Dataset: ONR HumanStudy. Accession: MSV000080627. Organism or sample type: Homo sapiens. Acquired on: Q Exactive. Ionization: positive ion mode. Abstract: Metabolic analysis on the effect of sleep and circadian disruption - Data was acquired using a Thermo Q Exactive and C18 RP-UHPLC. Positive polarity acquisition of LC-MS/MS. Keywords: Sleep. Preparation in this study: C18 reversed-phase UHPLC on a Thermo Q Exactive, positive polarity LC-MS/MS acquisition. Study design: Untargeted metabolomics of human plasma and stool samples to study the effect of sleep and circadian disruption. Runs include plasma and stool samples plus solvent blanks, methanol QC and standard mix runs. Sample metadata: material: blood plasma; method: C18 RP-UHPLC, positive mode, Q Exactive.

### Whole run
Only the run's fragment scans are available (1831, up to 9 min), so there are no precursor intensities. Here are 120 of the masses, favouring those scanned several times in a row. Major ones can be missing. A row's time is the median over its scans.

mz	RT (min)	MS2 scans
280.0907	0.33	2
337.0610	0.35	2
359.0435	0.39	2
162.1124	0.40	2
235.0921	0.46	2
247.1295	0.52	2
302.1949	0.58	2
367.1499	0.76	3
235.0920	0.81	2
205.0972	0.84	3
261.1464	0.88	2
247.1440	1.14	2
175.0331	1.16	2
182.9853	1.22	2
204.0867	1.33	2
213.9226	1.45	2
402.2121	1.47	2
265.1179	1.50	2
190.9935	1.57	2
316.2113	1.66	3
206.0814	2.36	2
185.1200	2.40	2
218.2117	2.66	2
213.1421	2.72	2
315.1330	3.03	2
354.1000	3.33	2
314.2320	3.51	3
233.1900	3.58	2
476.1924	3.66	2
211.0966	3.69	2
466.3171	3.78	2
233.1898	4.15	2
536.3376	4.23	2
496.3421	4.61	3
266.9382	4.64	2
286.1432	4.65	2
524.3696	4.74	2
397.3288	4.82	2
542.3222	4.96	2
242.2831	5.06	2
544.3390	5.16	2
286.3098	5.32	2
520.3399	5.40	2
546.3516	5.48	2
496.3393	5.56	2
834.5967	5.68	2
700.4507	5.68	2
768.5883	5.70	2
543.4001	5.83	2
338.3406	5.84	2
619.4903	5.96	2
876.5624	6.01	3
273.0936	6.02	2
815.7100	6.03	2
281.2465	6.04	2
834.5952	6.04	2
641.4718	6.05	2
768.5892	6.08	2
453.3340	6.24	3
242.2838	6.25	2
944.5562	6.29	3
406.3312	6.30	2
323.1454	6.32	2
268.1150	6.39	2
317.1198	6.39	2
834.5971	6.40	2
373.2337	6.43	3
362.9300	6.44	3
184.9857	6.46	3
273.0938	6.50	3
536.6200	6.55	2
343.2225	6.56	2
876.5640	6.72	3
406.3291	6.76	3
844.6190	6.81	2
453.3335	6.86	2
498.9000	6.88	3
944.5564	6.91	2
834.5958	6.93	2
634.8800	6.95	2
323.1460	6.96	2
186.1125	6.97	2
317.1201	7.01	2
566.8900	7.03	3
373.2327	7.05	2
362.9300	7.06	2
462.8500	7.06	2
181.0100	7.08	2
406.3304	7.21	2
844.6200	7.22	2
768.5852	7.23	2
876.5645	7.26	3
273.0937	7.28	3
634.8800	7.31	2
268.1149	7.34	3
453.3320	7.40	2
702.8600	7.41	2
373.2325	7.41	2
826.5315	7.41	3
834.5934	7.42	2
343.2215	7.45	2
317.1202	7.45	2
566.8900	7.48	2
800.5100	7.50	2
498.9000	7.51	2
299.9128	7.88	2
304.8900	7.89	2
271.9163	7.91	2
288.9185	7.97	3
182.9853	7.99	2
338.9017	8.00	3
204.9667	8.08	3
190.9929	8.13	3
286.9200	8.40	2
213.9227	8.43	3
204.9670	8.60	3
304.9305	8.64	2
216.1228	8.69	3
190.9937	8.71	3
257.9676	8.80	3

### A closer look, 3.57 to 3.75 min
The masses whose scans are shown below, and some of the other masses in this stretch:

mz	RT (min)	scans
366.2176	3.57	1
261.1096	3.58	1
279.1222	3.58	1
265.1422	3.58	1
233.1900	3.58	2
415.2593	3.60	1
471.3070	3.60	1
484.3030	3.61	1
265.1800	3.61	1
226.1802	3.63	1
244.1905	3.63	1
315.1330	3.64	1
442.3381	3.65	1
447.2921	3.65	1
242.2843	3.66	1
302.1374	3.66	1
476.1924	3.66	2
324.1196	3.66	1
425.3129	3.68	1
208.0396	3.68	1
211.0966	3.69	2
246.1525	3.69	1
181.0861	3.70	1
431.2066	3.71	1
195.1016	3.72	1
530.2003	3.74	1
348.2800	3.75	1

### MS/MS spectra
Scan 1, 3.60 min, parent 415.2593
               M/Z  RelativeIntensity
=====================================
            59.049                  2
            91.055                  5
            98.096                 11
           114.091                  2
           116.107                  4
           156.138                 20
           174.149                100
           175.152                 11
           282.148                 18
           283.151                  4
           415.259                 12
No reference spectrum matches. Formula candidates: C24H35N2O4+ 0.43. Low-mass fragments fit 98.096 C6H12N+.

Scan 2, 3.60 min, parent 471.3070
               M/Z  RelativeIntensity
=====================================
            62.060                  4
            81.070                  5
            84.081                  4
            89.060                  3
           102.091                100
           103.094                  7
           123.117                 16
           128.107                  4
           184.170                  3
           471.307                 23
Best ion formula, uncertain: C24H43N2O7+.
Peak formulas, by exact mass:
- m/z 62.060 C2H8NO+
- m/z 81.070 C6H9+
- m/z 102.091 C5H12NO+
- m/z 123.117 C9H15+
- m/z 471.307 C24H43N2O7+ (precursor)

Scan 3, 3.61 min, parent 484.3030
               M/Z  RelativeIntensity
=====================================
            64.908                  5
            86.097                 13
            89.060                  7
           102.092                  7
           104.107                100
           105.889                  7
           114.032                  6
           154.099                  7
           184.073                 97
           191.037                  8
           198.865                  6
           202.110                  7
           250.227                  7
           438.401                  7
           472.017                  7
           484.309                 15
Best ion formula, uncertain: C22H47NO8P+. Likely class: Glycerophospholipids.
Peak formulas, by exact mass:
- m/z 86.097 C5H12N+
- m/z 89.060 C4H9O2+
- m/z 102.092 C5H12NO+
- m/z 104.107 C5H14NO+
- m/z 114.032 CH9NO3P+
- m/z 184.073 C5H15NO4P+

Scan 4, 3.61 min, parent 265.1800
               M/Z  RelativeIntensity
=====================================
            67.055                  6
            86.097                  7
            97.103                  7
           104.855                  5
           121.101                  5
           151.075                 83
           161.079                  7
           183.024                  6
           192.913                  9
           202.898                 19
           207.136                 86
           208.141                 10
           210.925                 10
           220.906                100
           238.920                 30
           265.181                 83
Ion formula C16H25O3+; adduct and structure open. This scan alone may not settle the call. Some main peaks are unassigned, so the spectrum may be mixed.

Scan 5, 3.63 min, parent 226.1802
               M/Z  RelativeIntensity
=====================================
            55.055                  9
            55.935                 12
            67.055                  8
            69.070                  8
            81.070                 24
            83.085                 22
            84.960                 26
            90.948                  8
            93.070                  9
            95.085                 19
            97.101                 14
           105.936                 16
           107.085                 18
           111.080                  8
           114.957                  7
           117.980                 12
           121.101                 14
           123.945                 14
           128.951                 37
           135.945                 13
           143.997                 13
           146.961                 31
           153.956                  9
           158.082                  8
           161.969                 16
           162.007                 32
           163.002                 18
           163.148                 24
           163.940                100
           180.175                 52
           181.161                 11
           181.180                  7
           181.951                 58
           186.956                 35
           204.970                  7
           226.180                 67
Ion formula C13H24NO2+; adduct and structure open. This scan alone may not settle the call. Some main peaks are unassigned, so the spectrum may be mixed.

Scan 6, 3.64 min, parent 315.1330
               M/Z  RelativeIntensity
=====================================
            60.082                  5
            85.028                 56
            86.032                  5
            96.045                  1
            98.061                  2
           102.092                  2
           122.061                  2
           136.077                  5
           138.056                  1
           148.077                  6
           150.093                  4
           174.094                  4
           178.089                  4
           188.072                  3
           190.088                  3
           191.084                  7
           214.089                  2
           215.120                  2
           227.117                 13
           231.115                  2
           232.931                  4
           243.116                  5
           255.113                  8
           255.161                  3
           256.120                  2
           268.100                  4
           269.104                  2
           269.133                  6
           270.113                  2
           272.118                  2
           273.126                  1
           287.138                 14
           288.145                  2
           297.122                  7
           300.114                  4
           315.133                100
Ion formula C17H19N2O4+; adduct and structure open. This scan alone may not settle the call.
Peak formulas, by exact mass:
- m/z 60.082 C3H10N+
- m/z 85.028 C4H5O2+
- m/z 227.117 C14H15N2O+ (C3H4O3 lost)
- m/z 255.113 C15H15N2O2+ (C2H4O2 lost)
- m/z 287.138 C16H19N2O3+ (CO lost)
- m/z 297.122 C17H17N2O3+ (H2O lost)
- m/z 315.133 C17H19N2O4+ (precursor)

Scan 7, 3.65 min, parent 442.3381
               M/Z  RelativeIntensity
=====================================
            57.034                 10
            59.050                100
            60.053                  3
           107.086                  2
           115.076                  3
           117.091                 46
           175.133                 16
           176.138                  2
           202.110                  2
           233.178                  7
Likely PPG (7), CC(O)COC(C)COC(C)COC(C)COC(C)COC(C)COC(C)CO (C21H44O8, [M+NH4]+). Likely class: Organooxygen compounds.
Peak formulas, by exact mass:
- m/z 57.034 C3H5O+
- m/z 59.050 C3H7O+
- m/z 117.091 C6H13O2+
- m/z 175.133 C9H19O3+
Possible structures for C21H44O8 [M+NH4]+ (probability):
- PPG (7), CC(O)COC(C)COC(C)COC(C)COC(C)COC(C)COC(C)CO 0.85
- CC(O)COCC(C)OCC(C)OCC(C)OCC(C)OCC(C)OCC(C)O 0.03
- something else 0.12

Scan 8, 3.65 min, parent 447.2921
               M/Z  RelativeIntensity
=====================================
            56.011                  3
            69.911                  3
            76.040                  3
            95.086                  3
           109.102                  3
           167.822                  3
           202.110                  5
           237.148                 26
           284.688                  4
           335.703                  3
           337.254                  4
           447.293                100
Comes out with scan 7, and together they fit one molecule, C21H44O8, as [M+NH4]+ there and [M+Na]+ here. Likely PPG (7), CC(O)COC(C)COC(C)COC(C)COC(C)COC(C)COC(C)CO (C21H44O8, [M+Na]+). Likely class: Organooxygen compounds. This ion alone may not settle the call.
Peak formulas, by exact mass:
- m/z 95.086 C7H11+
- m/z 109.102 C8H13+
- m/z 237.148 C14H21O3+
- m/z 447.293 C21H44NaO8+ (precursor)

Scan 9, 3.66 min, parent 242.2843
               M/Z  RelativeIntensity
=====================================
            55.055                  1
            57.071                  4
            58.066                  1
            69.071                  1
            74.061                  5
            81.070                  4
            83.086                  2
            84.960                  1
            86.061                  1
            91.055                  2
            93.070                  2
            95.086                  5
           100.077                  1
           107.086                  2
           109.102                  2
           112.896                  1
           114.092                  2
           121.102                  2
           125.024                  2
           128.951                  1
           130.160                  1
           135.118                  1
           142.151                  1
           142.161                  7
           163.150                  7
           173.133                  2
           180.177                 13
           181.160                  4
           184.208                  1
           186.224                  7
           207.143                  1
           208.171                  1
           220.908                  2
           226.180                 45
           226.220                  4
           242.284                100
Ion formula C16H36N+; adduct and structure open. This scan alone may not settle the call.

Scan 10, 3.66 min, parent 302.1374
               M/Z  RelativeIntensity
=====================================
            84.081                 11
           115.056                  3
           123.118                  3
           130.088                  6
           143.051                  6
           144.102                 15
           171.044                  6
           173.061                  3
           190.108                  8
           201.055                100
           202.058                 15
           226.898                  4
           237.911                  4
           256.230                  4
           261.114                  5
Best ion formula, uncertain: C17H20NO4+.
Peak formulas, by exact mass:
- m/z 84.081 C5H10N+
- m/z 144.102 C7H14NO2+ (C10H6O2 lost)
- m/z 171.044 C11H7O2+ (C6H13NO2 lost)
- m/z 201.055 C12H9O3+ (C5H11NO lost)
- m/z 261.114 C15H17O4+ (C2H3N lost)

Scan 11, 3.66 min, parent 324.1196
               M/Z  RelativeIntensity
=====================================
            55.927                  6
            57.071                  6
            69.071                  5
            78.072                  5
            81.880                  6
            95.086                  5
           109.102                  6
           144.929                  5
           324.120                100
Likely formula C17H19NO4 ([M+Na]+, ion C17H19NNaO4+). Likely class: Benzodioxoles. This ion alone may not settle the call.
Peak formulas, by exact mass:
- m/z 57.071 C4H9+
- m/z 69.071 C5H9+
- m/z 95.086 C7H11+
- m/z 109.102 C8H13+
- m/z 324.120 C17H19NNaO4+ (precursor)

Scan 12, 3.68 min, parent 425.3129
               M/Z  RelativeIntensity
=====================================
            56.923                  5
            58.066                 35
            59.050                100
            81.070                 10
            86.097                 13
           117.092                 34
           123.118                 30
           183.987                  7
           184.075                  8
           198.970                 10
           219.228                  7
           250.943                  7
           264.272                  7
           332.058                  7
Comes out with scan 7, and the two masses fit one molecule, C21H44O8, as [M+NH4]+ there and [M+H]+ here. From this scan alone: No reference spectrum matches. No confident formula. Low-mass fragments fit 86.097 C5H12N+, 81.070 C6H9+, 59.050 C3H7O+, 58.066 C3H8N+.

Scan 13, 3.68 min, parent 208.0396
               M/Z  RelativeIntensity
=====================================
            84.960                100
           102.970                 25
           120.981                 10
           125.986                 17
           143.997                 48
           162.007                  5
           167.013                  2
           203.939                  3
Probably not a sample metabolite as such: calcium adduct ion, CaC7H10N3O2+.

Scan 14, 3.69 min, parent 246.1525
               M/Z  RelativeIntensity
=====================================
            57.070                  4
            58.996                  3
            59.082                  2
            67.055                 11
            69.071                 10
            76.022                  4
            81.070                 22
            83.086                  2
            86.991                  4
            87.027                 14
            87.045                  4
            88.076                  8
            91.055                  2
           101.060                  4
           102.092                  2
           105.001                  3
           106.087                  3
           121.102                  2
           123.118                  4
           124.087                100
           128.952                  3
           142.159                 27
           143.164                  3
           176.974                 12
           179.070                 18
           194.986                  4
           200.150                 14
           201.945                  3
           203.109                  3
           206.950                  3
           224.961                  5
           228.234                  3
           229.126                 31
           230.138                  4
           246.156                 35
Ion formula C12H24NO2S+; adduct and structure open. This scan alone may not settle the call.

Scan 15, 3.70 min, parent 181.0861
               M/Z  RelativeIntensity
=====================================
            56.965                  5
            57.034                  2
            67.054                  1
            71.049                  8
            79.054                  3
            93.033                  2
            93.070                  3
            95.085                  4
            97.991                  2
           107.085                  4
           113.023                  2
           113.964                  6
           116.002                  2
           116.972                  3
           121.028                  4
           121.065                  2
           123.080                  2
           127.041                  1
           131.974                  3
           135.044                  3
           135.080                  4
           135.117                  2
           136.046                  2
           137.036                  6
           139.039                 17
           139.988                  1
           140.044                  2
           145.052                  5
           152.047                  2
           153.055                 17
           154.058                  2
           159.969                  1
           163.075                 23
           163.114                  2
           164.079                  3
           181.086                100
Likely formula C10H12O3 ([M+H]+, ion C10H13O3+).
Peak formulas, by exact mass:
- m/z 57.034 C3H5O+ (C7H8O2 lost)
- m/z 67.054 C5H7+ (C5H6O3 lost)
- m/z 71.049 C4H7O+ (C6H6O2 lost)
- m/z 79.054 C6H7+ (C4H6O3 lost)
- m/z 93.033 C6H5O+ (C4H8O2 lost)
- m/z 93.070 C7H9+ (C3H4O3 lost)
- m/z 95.085 C7H11+ (C3H2O3 lost)
- m/z 107.085 C8H11+ (C2H2O3 lost)
- m/z 113.023 C5H5O3+ (C5H8 lost)
- m/z 121.028 C7H5O2+ (C3H8O lost)
- m/z 121.065 C8H9O+ (C2H4O2 lost)
- m/z 123.080 C8H11O+ (C2H2O2 lost)
- m/z 135.044 C8H7O2+ (C2H6O lost)
- m/z 135.080 C9H11O+ (CH2O2 lost)
- m/z 139.039 C7H7O3+ (C3H6 lost)
- m/z 153.055 C8H9O3+ (C2H4 lost)
- m/z 163.075 C10H11O2+ (H2O lost)
- m/z 181.086 C10H13O3+ (precursor)
Possible structures for C10H12O3 [M+H]+ (probability):
- 1-(2,4-Dihydroxyphenyl)-1-butanone, CCCC(=O)c1ccc(O)cc1O 0.07
- 4-hydroxy-6-[(E)-pent-1-enyl]pyran-2-one, CCCC=Cc1cc(O)cc(=O)o1 0.05
- something else 0.88

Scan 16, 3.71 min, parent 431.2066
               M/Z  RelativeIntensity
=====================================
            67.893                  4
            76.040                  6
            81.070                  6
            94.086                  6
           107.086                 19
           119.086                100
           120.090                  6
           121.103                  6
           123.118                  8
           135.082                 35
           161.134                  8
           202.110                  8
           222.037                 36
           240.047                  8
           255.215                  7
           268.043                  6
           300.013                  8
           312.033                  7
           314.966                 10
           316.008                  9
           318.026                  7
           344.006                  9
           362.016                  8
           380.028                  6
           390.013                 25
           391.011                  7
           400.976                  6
Ion formula C24H31O7+; adduct and structure open.
Peak formulas, by exact mass:
- m/z 81.070 C6H9+
- m/z 107.086 C8H11+
- m/z 119.086 C9H11+

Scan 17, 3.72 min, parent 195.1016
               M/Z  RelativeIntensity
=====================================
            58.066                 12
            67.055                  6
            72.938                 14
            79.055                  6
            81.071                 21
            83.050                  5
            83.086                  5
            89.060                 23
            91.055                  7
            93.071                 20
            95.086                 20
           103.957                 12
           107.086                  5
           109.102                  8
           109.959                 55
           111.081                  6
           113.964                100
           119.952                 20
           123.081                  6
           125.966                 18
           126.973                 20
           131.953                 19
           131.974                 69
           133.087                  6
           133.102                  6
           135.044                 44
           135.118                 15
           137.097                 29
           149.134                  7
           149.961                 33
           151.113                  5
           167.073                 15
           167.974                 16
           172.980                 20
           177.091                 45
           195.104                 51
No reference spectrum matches. No confident formula. Precursor loses H2O to 177.091. Low-mass fragments fit 137.097 C9H13O+, 123.081 C8H11O+, 111.081 C7H11O+, 109.102 C8H13+, 107.086 C8H11+, 95.086 C7H11+, 93.071 C7H9+, 91.055 C7H7+, 89.060 C4H9O2+, 83.086 C6H11+, 83.050 C5H7O+, 81.071 C6H9+, 79.055 C6H7+, 67.055 C5H7+, 58.066 C3H8N+. Often a marker: 89.060 (polyethylene glycol unit); isomers are possible.

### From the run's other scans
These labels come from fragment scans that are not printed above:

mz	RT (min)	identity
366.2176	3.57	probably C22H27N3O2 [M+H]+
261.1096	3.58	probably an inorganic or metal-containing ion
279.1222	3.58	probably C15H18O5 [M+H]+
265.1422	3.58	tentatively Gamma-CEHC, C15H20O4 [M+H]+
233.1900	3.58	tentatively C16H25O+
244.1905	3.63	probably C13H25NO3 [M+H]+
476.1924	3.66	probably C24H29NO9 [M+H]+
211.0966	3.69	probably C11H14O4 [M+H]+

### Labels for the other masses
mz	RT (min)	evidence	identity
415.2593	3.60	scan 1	unknown
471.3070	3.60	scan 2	tentatively C24H43N2O7+
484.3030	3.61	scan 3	tentatively C22H47NO8P+
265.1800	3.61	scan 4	probably C16H25O3+ (the spectrum may be mixed)
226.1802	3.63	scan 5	probably C13H24NO2+ (the spectrum may be mixed)
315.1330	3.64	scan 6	probably C17H19N2O4+
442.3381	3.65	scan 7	likely PPG (7), C21H44O8 [M+NH4]+, usually a lab contaminant
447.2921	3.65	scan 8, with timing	probably [M+Na]+ of the molecule that gives 442.3381 (likely PPG (7)), usually a lab contaminant
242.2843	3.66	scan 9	probably C16H36N+
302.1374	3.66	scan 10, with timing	probably [M+H]+ of the molecule that gives 324.1196 (C17H19NO4)
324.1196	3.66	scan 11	probably C17H19NO4 [M+Na]+
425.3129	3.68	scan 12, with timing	probably [M+H]+ of the molecule that gives 442.3381 (likely PPG (7)), usually a lab contaminant
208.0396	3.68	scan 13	probably a calcium adduct ion
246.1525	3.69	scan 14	probably C12H24NO2S+
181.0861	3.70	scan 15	probably C10H12O3 [M+H]+
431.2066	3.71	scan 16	C24H31O7+
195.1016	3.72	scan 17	unknown
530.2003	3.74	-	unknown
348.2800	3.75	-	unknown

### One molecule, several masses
- At 3.65 min, 3 masses probably come from one molecule, likely PPG (7) (C21H44O8), usually a lab contaminant: 442.3381 [M+NH4]+, 425.3129 [M+H]+ and 447.2921 [M+Na]+.
- At 3.66 min, 2 masses probably come from one molecule, C17H19NO4: 324.1196 [M+Na]+ and 302.1374 [M+H]+.